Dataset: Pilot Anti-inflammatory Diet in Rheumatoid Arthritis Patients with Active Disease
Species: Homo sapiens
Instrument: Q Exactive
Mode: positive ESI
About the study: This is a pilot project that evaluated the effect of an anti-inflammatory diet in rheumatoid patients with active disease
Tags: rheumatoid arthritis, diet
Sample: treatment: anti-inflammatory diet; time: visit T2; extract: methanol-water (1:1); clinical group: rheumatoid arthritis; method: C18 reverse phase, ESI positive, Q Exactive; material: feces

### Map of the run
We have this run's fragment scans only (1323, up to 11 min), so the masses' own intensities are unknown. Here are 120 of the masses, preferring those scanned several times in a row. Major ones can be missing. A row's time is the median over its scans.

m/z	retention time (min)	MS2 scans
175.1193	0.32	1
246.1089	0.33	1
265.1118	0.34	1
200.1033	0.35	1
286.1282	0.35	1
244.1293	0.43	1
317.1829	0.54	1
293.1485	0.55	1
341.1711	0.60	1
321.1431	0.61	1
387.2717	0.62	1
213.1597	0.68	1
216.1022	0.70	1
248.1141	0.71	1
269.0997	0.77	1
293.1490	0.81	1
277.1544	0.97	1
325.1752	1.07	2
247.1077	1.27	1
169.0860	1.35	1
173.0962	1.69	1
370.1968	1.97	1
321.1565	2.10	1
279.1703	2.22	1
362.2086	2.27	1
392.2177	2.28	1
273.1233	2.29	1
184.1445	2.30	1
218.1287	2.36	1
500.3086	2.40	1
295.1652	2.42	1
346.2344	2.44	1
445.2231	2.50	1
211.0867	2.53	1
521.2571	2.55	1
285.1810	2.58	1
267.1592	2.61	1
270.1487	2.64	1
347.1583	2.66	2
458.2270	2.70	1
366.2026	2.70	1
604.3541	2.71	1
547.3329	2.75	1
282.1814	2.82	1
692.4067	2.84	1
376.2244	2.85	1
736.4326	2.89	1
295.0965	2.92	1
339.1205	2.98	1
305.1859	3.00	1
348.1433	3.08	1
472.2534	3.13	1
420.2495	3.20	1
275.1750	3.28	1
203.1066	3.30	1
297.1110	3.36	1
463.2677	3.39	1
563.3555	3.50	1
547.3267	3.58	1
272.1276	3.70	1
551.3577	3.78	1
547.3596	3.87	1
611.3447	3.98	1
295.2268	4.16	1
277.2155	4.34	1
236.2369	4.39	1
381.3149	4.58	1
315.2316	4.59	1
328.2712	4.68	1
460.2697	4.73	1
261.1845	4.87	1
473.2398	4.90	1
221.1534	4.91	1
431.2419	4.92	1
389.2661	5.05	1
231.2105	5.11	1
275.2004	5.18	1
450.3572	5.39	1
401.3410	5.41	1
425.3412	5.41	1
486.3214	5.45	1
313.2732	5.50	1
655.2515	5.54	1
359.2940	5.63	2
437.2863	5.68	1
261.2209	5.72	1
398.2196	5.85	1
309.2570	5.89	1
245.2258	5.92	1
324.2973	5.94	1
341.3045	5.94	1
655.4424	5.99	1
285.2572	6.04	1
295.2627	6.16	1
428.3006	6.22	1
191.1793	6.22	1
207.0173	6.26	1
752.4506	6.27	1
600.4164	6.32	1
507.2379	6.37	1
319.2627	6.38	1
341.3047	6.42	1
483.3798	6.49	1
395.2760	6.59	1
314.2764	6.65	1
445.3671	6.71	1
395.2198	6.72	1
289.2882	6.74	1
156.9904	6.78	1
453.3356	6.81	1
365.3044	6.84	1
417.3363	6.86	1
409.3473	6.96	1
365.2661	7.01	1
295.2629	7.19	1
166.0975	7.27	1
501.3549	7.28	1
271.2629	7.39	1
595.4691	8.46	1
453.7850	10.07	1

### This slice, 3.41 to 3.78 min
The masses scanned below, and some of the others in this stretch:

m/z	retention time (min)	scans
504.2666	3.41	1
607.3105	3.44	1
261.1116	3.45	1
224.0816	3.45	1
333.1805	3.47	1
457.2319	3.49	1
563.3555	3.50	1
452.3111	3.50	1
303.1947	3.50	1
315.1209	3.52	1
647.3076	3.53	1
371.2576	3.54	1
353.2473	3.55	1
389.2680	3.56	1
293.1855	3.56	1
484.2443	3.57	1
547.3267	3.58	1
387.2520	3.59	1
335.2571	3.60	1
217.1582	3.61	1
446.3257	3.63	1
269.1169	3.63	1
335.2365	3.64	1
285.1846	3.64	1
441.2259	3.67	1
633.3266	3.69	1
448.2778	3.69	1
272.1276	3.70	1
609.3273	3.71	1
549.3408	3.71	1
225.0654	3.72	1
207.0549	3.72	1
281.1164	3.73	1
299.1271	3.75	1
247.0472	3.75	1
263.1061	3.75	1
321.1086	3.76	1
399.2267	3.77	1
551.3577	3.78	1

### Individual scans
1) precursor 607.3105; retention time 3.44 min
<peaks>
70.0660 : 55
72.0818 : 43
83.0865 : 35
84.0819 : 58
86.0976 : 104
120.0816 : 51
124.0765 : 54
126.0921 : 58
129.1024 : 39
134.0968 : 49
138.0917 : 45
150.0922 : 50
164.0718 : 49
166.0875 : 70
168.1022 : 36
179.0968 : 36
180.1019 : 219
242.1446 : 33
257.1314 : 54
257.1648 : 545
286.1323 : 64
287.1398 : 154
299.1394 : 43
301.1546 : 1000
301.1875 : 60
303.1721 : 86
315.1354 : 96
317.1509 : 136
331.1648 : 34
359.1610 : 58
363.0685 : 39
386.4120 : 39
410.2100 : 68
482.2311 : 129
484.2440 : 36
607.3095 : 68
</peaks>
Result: C33H43N4O7+; most likely C33H42N4O7 as [M+H]+. No structure assigned. Class: Tetrapyrroles and derivatives.
Peak formulas, by exact mass:
607.3095 = precursor
359.1610 = C19H23N2O5+
317.1509 = C17H21N2O4+
315.1354 = C17H19N2O4+
303.1721 = C17H23N2O3+
301.1875 = C13H25N4O4+
301.1546 = C17H21N2O3+
299.1394 = C17H19N2O3+
287.1398 = C16H19N2O3+
257.1648 = C16H21N2O+
180.1019 = C10H14NO2+
166.0875 = C9H12NO2+
164.0718 = C9H10NO2+
150.0922 = C9H12NO+
138.0917 = C8H12NO+
134.0968 = C9H12N+
126.0921 = C7H12NO+
124.0765 = C7H10NO+
120.0816 = C8H10N+
84.0819 = C5H10N+
72.0818 = C4H10N+
70.0660 = C4H8N+

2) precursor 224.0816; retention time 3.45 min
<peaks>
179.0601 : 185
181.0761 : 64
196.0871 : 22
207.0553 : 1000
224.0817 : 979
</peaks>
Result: Tentatively phenazine-1-carboxamide, NC(=O)c1cccc2nc3ccccc3nc12 (C13H9N3O, [M+H]+). Class: Diazanaphthalenes.
Peak formulas, by exact mass:
224.0817 = precursor
207.0553 = C13H7N2O+ (loss of NH3)
181.0761 = C12H9N2+ (loss of HNCO)
179.0601 = C12H7N2+ (loss of CH3NO)
Structure candidates for C13H9N3O [M+H]+, most likely first:
phenazine-1-carboxamide, NC(=O)c1cccc2nc3ccccc3nc12 59%
other 41%

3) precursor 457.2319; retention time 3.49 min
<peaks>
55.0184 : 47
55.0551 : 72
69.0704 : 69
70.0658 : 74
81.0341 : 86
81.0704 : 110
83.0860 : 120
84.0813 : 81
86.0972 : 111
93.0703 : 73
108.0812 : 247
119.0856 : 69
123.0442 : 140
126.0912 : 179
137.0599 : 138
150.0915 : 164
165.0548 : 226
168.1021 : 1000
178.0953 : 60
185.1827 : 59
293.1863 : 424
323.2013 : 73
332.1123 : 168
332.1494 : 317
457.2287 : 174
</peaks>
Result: Small ions: 150.0915 C9H12NO+, 123.0442 C7H7O2+, 119.0856 C9H11+, 108.0812 C7H10N+, 93.0703 C7H9+, 86.0972 C5H12N+, 84.0813 C5H10N+, 83.0860 C6H11+, 81.0704 C6H9+, 81.0341 C5H5O+, 70.0658 C4H8N+, 69.0704 C5H9+. Ranked ion formulas (unconfirmed): C25H33N2O6+, score 0.11.

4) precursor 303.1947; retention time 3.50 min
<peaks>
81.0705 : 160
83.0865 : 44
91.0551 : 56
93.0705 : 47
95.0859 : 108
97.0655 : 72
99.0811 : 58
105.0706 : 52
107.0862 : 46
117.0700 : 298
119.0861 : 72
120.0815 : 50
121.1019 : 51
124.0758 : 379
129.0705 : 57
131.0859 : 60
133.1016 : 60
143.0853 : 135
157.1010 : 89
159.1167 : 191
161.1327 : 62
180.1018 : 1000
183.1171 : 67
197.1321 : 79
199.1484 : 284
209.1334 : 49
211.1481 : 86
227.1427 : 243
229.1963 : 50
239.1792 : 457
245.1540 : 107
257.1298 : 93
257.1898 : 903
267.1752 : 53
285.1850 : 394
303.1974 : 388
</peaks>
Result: Composition C19H27O3+; not identified further.
Peak formulas, by exact mass:
303.1974 = precursor
285.1850 = C19H25O2+ (loss of H2O)
267.1752 = C19H23O+ (loss of 2 H2O)
257.1898 = C18H25O+ (loss of CH2O2)
245.1540 = C16H21O2+ (loss of C3H6O)
239.1792 = C18H23+ (loss of CH2O2 + H2O)
229.1963 = C17H25+ (loss of C2H2O3)
227.1427 = C16H19O+ (loss of C3H8O2)
211.1481 = C16H19+ (loss of C3H8O3)
209.1334 = C16H17+
199.1484 = C15H19+
197.1321 = C15H17+
183.1171 = C14H15+
161.1327 = C12H17+
159.1167 = C12H15+
157.1010 = C12H13+
143.0853 = C11H11+
133.1016 = C10H13+
131.0859 = C10H11+
129.0705 = C10H9+
121.1019 = C9H13+
119.0861 = C9H11+
117.0700 = C9H9+
107.0862 = C8H11+
105.0706 = C8H9+
99.0811 = C6H11O+
97.0655 = C6H9O+
95.0859 = C7H11+
93.0705 = C7H9+
91.0551 = C7H7+
83.0865 = C6H11+
81.0705 = C6H9+

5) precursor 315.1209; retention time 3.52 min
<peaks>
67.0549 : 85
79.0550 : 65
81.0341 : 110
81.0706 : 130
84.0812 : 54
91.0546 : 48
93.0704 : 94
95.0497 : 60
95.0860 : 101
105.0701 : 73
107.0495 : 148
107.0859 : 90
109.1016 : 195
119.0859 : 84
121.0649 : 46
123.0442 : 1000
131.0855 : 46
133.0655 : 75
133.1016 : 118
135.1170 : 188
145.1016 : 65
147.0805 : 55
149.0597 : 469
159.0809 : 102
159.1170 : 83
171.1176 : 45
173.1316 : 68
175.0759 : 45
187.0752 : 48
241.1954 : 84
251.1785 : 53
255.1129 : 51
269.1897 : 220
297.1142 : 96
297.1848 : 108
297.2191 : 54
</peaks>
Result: Small ions: 159.1170 C12H15+, 145.1016 C11H13+, 135.1170 C10H15+, 133.1016 C10H13+, 123.0442 C7H7O2+, 119.0859 C9H11+, 109.1016 C8H13+, 107.0859 C8H11+, 107.0495 C7H7O+, 105.0701 C8H9+, 95.0860 C7H11+, 95.0497 C6H7O+, 93.0704 C7H9+, 84.0812 C5H10N+, 81.0706 C6H9+, 81.0341 C5H5O+, 79.0550 C6H7+, 67.0549 C5H7+.

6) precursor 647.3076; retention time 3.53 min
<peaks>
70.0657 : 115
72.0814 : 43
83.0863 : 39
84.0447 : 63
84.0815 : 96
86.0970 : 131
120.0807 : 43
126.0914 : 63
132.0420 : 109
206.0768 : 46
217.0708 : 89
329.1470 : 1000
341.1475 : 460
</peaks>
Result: Small ions: 126.0914 C7H12NO+, 86.0970 C5H12N+, 84.0815 C5H10N+, 84.0447 C4H6NO+, 70.0657 C4H8N+.

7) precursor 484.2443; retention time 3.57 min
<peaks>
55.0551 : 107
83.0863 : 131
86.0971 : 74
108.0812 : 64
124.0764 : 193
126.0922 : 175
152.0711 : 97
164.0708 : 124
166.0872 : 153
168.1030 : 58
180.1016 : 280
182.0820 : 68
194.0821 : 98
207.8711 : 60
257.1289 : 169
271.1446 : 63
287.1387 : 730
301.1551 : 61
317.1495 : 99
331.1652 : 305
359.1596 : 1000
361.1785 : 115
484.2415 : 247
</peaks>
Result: Ion formula probably C26H34N3O6+.
Peak formulas, by exact mass:
484.2415 = precursor
361.1785 = C22H23N3O2+•
359.1596 = C19H23N2O5+
331.1652 = C18H23N2O4+
317.1495 = C17H21N2O4+
301.1551 = C17H21N2O3+
287.1387 = C16H19N2O3+
271.1446 = C16H19N2O2+
257.1289 = C15H17N2O2+
194.0821 = C10H12NO3+
182.0820 = C9H12NO3+
180.1016 = C10H14NO2+
168.1030 = C9H14NO2+
166.0872 = C9H12NO2+
164.0708 = C9H10NO2+
152.0711 = C8H10NO2+
126.0922 = C7H12NO+
124.0764 = C7H10NO+
108.0812 = C7H10N+
86.0971 = C5H12N+
83.0863 = C6H11+
55.0551 = C4H7+

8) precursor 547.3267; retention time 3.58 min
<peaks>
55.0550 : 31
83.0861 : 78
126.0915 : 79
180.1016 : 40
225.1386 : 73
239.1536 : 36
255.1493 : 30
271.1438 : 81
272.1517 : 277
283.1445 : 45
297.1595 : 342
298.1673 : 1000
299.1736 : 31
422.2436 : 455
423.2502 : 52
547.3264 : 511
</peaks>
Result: Small ions: 126.0915 C7H12NO+, 83.0861 C6H11+.

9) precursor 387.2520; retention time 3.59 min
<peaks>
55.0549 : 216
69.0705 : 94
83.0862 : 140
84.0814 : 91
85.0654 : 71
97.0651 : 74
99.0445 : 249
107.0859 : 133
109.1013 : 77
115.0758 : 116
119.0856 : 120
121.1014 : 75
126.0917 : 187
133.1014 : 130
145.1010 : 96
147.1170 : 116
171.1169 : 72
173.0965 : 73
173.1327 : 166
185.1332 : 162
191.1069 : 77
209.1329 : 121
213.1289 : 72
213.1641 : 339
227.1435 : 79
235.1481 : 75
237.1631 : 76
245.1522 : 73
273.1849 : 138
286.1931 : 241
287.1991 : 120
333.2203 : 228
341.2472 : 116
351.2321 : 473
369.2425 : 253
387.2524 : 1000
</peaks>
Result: Precursor loses H2O to 369.2425, 2 H2O to 351.2321, CH2O2 to 341.2472, 3 H2O to 333.2203. Small ions: 173.1327 C13H17+, 171.1169 C13H15+, 147.1170 C11H15+, 145.1010 C11H13+, 133.1014 C10H13+, 126.0917 C7H12NO+, 121.1014 C9H13+, 119.0856 C9H11+, 115.0758 C6H11O2+, 109.1013 C8H13+, 107.0859 C8H11+, 99.0445 C5H7O2+, 97.0651 C6H9O+, 85.0654 C5H9O+, 84.0814 C5H10N+, 83.0862 C6H11+, 69.0705 C5H9+, 55.0549 C4H7+. Commonly read as 84.0814 (lysine or pipecolate immonium), though other structures fit.

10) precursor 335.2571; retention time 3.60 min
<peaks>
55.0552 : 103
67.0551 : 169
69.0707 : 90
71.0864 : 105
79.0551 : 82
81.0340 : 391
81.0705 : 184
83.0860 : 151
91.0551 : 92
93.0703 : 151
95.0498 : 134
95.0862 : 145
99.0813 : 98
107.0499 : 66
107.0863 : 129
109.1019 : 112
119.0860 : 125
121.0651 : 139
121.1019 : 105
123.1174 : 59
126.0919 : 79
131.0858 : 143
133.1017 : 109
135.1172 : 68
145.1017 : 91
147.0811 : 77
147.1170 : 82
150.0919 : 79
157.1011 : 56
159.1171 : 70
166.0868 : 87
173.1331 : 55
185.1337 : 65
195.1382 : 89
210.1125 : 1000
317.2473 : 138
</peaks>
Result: Composition C21H35O3+; not identified further.
Peak formulas, by exact mass:
317.2473 = C21H33O2+ (loss of H2O)
195.1382 = C12H19O2+
173.1331 = C13H17+
159.1171 = C12H15+
157.1011 = C12H13+
147.1170 = C11H15+
147.0811 = C10H11O+
145.1017 = C11H13+
135.1172 = C10H15+
133.1017 = C10H13+
131.0858 = C10H11+
123.1174 = C9H15+
121.1019 = C9H13+
121.0651 = C8H9O+
119.0860 = C9H11+
109.1019 = C8H13+
107.0863 = C8H11+
107.0499 = C7H7O+
99.0813 = C6H11O+
95.0862 = C7H11+
95.0498 = C6H7O+
93.0703 = C7H9+
91.0551 = C7H7+
83.0860 = C6H11+
81.0705 = C6H9+
81.0340 = C5H5O+
79.0551 = C6H7+
71.0864 = C5H11+
69.0707 = C5H9+
67.0551 = C5H7+
55.0552 = C4H7+

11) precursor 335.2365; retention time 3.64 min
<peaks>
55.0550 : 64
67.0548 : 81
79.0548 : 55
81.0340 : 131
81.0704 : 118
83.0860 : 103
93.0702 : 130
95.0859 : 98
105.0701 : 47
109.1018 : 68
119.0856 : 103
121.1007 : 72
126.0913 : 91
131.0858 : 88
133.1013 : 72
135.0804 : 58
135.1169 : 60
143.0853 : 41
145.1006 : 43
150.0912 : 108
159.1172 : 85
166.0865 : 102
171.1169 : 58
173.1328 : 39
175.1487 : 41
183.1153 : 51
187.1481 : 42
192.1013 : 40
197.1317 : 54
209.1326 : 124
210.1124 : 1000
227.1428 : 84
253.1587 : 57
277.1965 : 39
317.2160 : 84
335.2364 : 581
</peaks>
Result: Small ions: 171.1169 C13H15+, 159.1172 C12H15+, 135.1169 C10H15+, 135.0804 C9H11O+, 133.1013 C10H13+, 131.0858 C10H11+, 121.1007 C9H13+, 119.0856 C9H11+, 109.1018 C8H13+, 95.0859 C7H11+, 93.0702 C7H9+, 83.0860 C6H11+, 81.0704 C6H9+, 81.0340 C5H5O+, 79.0548 C6H7+, 67.0548 C5H7+, 55.0550 C4H7+.

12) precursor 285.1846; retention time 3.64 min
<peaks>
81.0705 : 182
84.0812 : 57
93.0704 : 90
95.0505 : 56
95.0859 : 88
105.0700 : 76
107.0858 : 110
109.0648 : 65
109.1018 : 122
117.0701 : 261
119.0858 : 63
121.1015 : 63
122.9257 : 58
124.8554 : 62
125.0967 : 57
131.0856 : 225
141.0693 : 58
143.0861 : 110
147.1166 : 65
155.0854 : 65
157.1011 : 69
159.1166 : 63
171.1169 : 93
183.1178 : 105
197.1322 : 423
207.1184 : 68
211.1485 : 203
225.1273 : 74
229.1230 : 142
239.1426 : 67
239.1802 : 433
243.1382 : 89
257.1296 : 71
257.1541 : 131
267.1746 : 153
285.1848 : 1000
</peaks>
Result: Precursor loses H2O to 267.1746, C2H4 to 257.1541, CH2O2 to 239.1802, C4H8 to 229.1230. Small ions: 171.1169 C13H15+, 159.1166 C12H15+, 157.1011 C12H13+, 155.0854 C12H11+, 147.1166 C11H15+, 143.0861 C11H11+, 131.0856 C10H11+, 125.0967 C8H13O+, 121.1015 C9H13+, 119.0858 C9H11+, 117.0701 C9H9+, 109.1018 C8H13+, 109.0648 C7H9O+, 107.0858 C8H11+, 105.0700 C8H9+, 95.0859 C7H11+, 93.0704 C7H9+, 84.0812 C5H10N+, 81.0705 C6H9+.

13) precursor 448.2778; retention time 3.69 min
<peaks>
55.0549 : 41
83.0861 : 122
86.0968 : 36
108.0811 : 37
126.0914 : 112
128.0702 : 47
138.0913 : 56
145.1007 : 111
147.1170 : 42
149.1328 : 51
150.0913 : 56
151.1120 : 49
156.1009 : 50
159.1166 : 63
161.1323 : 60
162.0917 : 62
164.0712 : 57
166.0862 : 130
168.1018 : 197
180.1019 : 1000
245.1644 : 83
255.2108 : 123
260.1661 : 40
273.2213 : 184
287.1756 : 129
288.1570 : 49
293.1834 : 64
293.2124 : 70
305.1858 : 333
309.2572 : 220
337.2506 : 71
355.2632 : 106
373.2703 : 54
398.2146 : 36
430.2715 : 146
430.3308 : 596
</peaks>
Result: Ion formula probably C24H38N3O5+.
Peak formulas, by exact mass:
430.2715 = C24H36N3O4+ (loss of H2O)
355.2632 = C22H33N3O+•
337.2506 = C19H33N2O3+
309.2572 = C23H33+
305.1858 = C17H25N2O3+
293.2124 = C18H29O3+
288.1570 = C12H22N3O5+
287.1756 = C17H23N2O2+
273.2213 = C19H29O+
260.1661 = C16H22NO2+
255.2108 = C19H27+
245.1644 = C15H21N2O+
180.1019 = C10H14NO2+
168.1018 = C9H14NO2+
166.0862 = C9H12NO2+
164.0712 = C9H10NO2+
162.0917 = C10H12NO+
161.1323 = C12H17+
159.1166 = C12H15+
151.1120 = C10H15O+
150.0913 = C9H12NO+
149.1328 = C11H17+
147.1170 = C11H15+
145.1007 = C11H13+
138.0913 = C8H12NO+
128.0702 = C6H10NO2+
126.0914 = C7H12NO+
83.0861 = C6H11+
55.0549 = C4H7+

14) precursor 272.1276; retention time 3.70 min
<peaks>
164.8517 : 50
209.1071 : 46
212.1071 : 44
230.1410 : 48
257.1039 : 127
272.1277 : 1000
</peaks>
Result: C16H18NO3+; most likely C16H17NO3 as [M+H]+. No structure assigned.

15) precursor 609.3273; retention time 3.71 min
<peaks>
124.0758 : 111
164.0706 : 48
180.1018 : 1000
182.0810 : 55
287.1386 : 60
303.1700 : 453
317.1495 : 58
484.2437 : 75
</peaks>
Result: C33H45N4O7+; most likely C33H44N4O7 as [M+H]+. No structure assigned. Class: Tetrapyrroles and derivatives.
Peak formulas, by exact mass:
484.2437 = C26H34N3O6+
317.1495 = C17H21N2O4+
303.1700 = C17H23N2O3+
287.1386 = C16H19N2O3+
182.0810 = C9H12NO3+
180.1018 = C10H14NO2+
164.0706 = C9H10NO2+
124.0758 = C7H10NO+

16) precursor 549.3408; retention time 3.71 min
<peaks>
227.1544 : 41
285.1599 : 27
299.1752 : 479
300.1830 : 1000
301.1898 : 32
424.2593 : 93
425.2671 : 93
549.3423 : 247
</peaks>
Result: Ion formula probably C32H45N4O4+. A better scan would help confirm this.
Peak formulas, by exact mass:
549.3423 = precursor
424.2593 = C25H34N3O3+
300.1830 = C18H24N2O2+•
299.1752 = C18H23N2O2+
227.1544 = C15H19N2+

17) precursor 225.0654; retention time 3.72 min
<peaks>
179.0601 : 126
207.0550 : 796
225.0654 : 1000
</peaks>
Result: Likely phenazine-1-carboxylic acid, O=C(O)c1cccc2nc3ccccc3nc12 (C13H8N2O2, [M+H]+). Class: Diazanaphthalenes.
Peak formulas, by exact mass:
225.0654 = precursor
207.0550 = C13H7N2O+ (loss of H2O)
179.0601 = C12H7N2+ (loss of CH2O2)
Structure candidates for C13H8N2O2 [M+H]+, most likely first:
phenazine-1-carboxylic acid, O=C(O)c1cccc2nc3ccccc3nc12 90%
other 10%

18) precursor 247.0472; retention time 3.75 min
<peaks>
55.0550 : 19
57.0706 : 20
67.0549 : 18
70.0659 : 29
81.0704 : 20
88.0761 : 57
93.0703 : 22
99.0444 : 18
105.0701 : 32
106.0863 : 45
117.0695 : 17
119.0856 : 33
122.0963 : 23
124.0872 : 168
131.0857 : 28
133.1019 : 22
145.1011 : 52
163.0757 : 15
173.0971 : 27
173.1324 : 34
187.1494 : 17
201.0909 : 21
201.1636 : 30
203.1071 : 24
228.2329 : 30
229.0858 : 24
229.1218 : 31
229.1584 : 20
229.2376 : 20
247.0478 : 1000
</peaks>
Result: Comes out with scan 17, and together they fit one molecule, C13H8N2O2, as [M+H]+ there and [M+Na]+ here. The ion is then C13H8N2NaO2+.

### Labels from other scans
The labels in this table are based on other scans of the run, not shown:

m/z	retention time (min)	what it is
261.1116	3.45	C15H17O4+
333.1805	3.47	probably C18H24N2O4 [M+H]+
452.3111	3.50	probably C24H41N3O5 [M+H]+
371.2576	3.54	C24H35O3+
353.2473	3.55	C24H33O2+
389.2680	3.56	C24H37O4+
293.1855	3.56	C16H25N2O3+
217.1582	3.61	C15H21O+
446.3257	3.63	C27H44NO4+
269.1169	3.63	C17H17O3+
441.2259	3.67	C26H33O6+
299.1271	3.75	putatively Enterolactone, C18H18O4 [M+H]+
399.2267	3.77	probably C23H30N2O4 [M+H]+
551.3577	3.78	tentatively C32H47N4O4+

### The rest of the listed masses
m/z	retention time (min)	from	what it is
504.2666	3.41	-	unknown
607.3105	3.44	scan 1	probably C33H42N4O7 [M+H]+
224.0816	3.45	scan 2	tentatively phenazine-1-carboxamide, C13H9N3O [M+H]+
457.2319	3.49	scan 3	unknown
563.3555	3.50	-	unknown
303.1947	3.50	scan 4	C19H27O3+
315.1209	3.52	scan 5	unknown
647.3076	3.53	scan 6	unknown
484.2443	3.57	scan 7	tentatively C26H34N3O6+
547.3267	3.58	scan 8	unknown
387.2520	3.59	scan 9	unknown
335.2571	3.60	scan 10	C21H35O3+
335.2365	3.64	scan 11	unknown
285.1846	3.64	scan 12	unknown
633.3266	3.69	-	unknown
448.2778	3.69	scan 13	tentatively C24H38N3O5+
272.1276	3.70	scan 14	probably C16H17NO3 [M+H]+
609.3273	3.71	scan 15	probably C33H44N4O7 [M+H]+
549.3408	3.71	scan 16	tentatively C32H45N4O4+
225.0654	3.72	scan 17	likely phenazine-1-carboxylic acid, C13H8N2O2 [M+H]+
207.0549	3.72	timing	probably [M+H-H2O]+ of the molecule that gives 225.0654 (likely phenazine-1-carboxylic acid)
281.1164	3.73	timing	probably [M+H-H2O]+ of the molecule that gives 299.1271 (putatively Enterolactone)
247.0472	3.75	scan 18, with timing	probably [M+Na]+ of the molecule that gives 225.0654 (likely phenazine-1-carboxylic acid)
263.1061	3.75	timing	probably [M+H-2H2O]+ of the molecule that gives 299.1271 (putatively Enterolactone)
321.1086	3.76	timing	probably [M+Na]+ of the molecule that gives 299.1271 (putatively Enterolactone)

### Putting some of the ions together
- At 3.72 min, 3 masses probably come from one molecule, likely phenazine-1-carboxylic acid (C13H8N2O2): 225.0654 [M+H]+, 247.0472 [M+Na]+ and 207.0549 [M+H-H2O]+.
- At 3.75 min, 4 masses probably come from one molecule, putatively Enterolactone (C18H18O4): 299.1271 [M+H]+, 321.1086 [M+Na]+, 281.1164 [M+H-H2O]+ and 263.1061 [M+H-2H2O]+.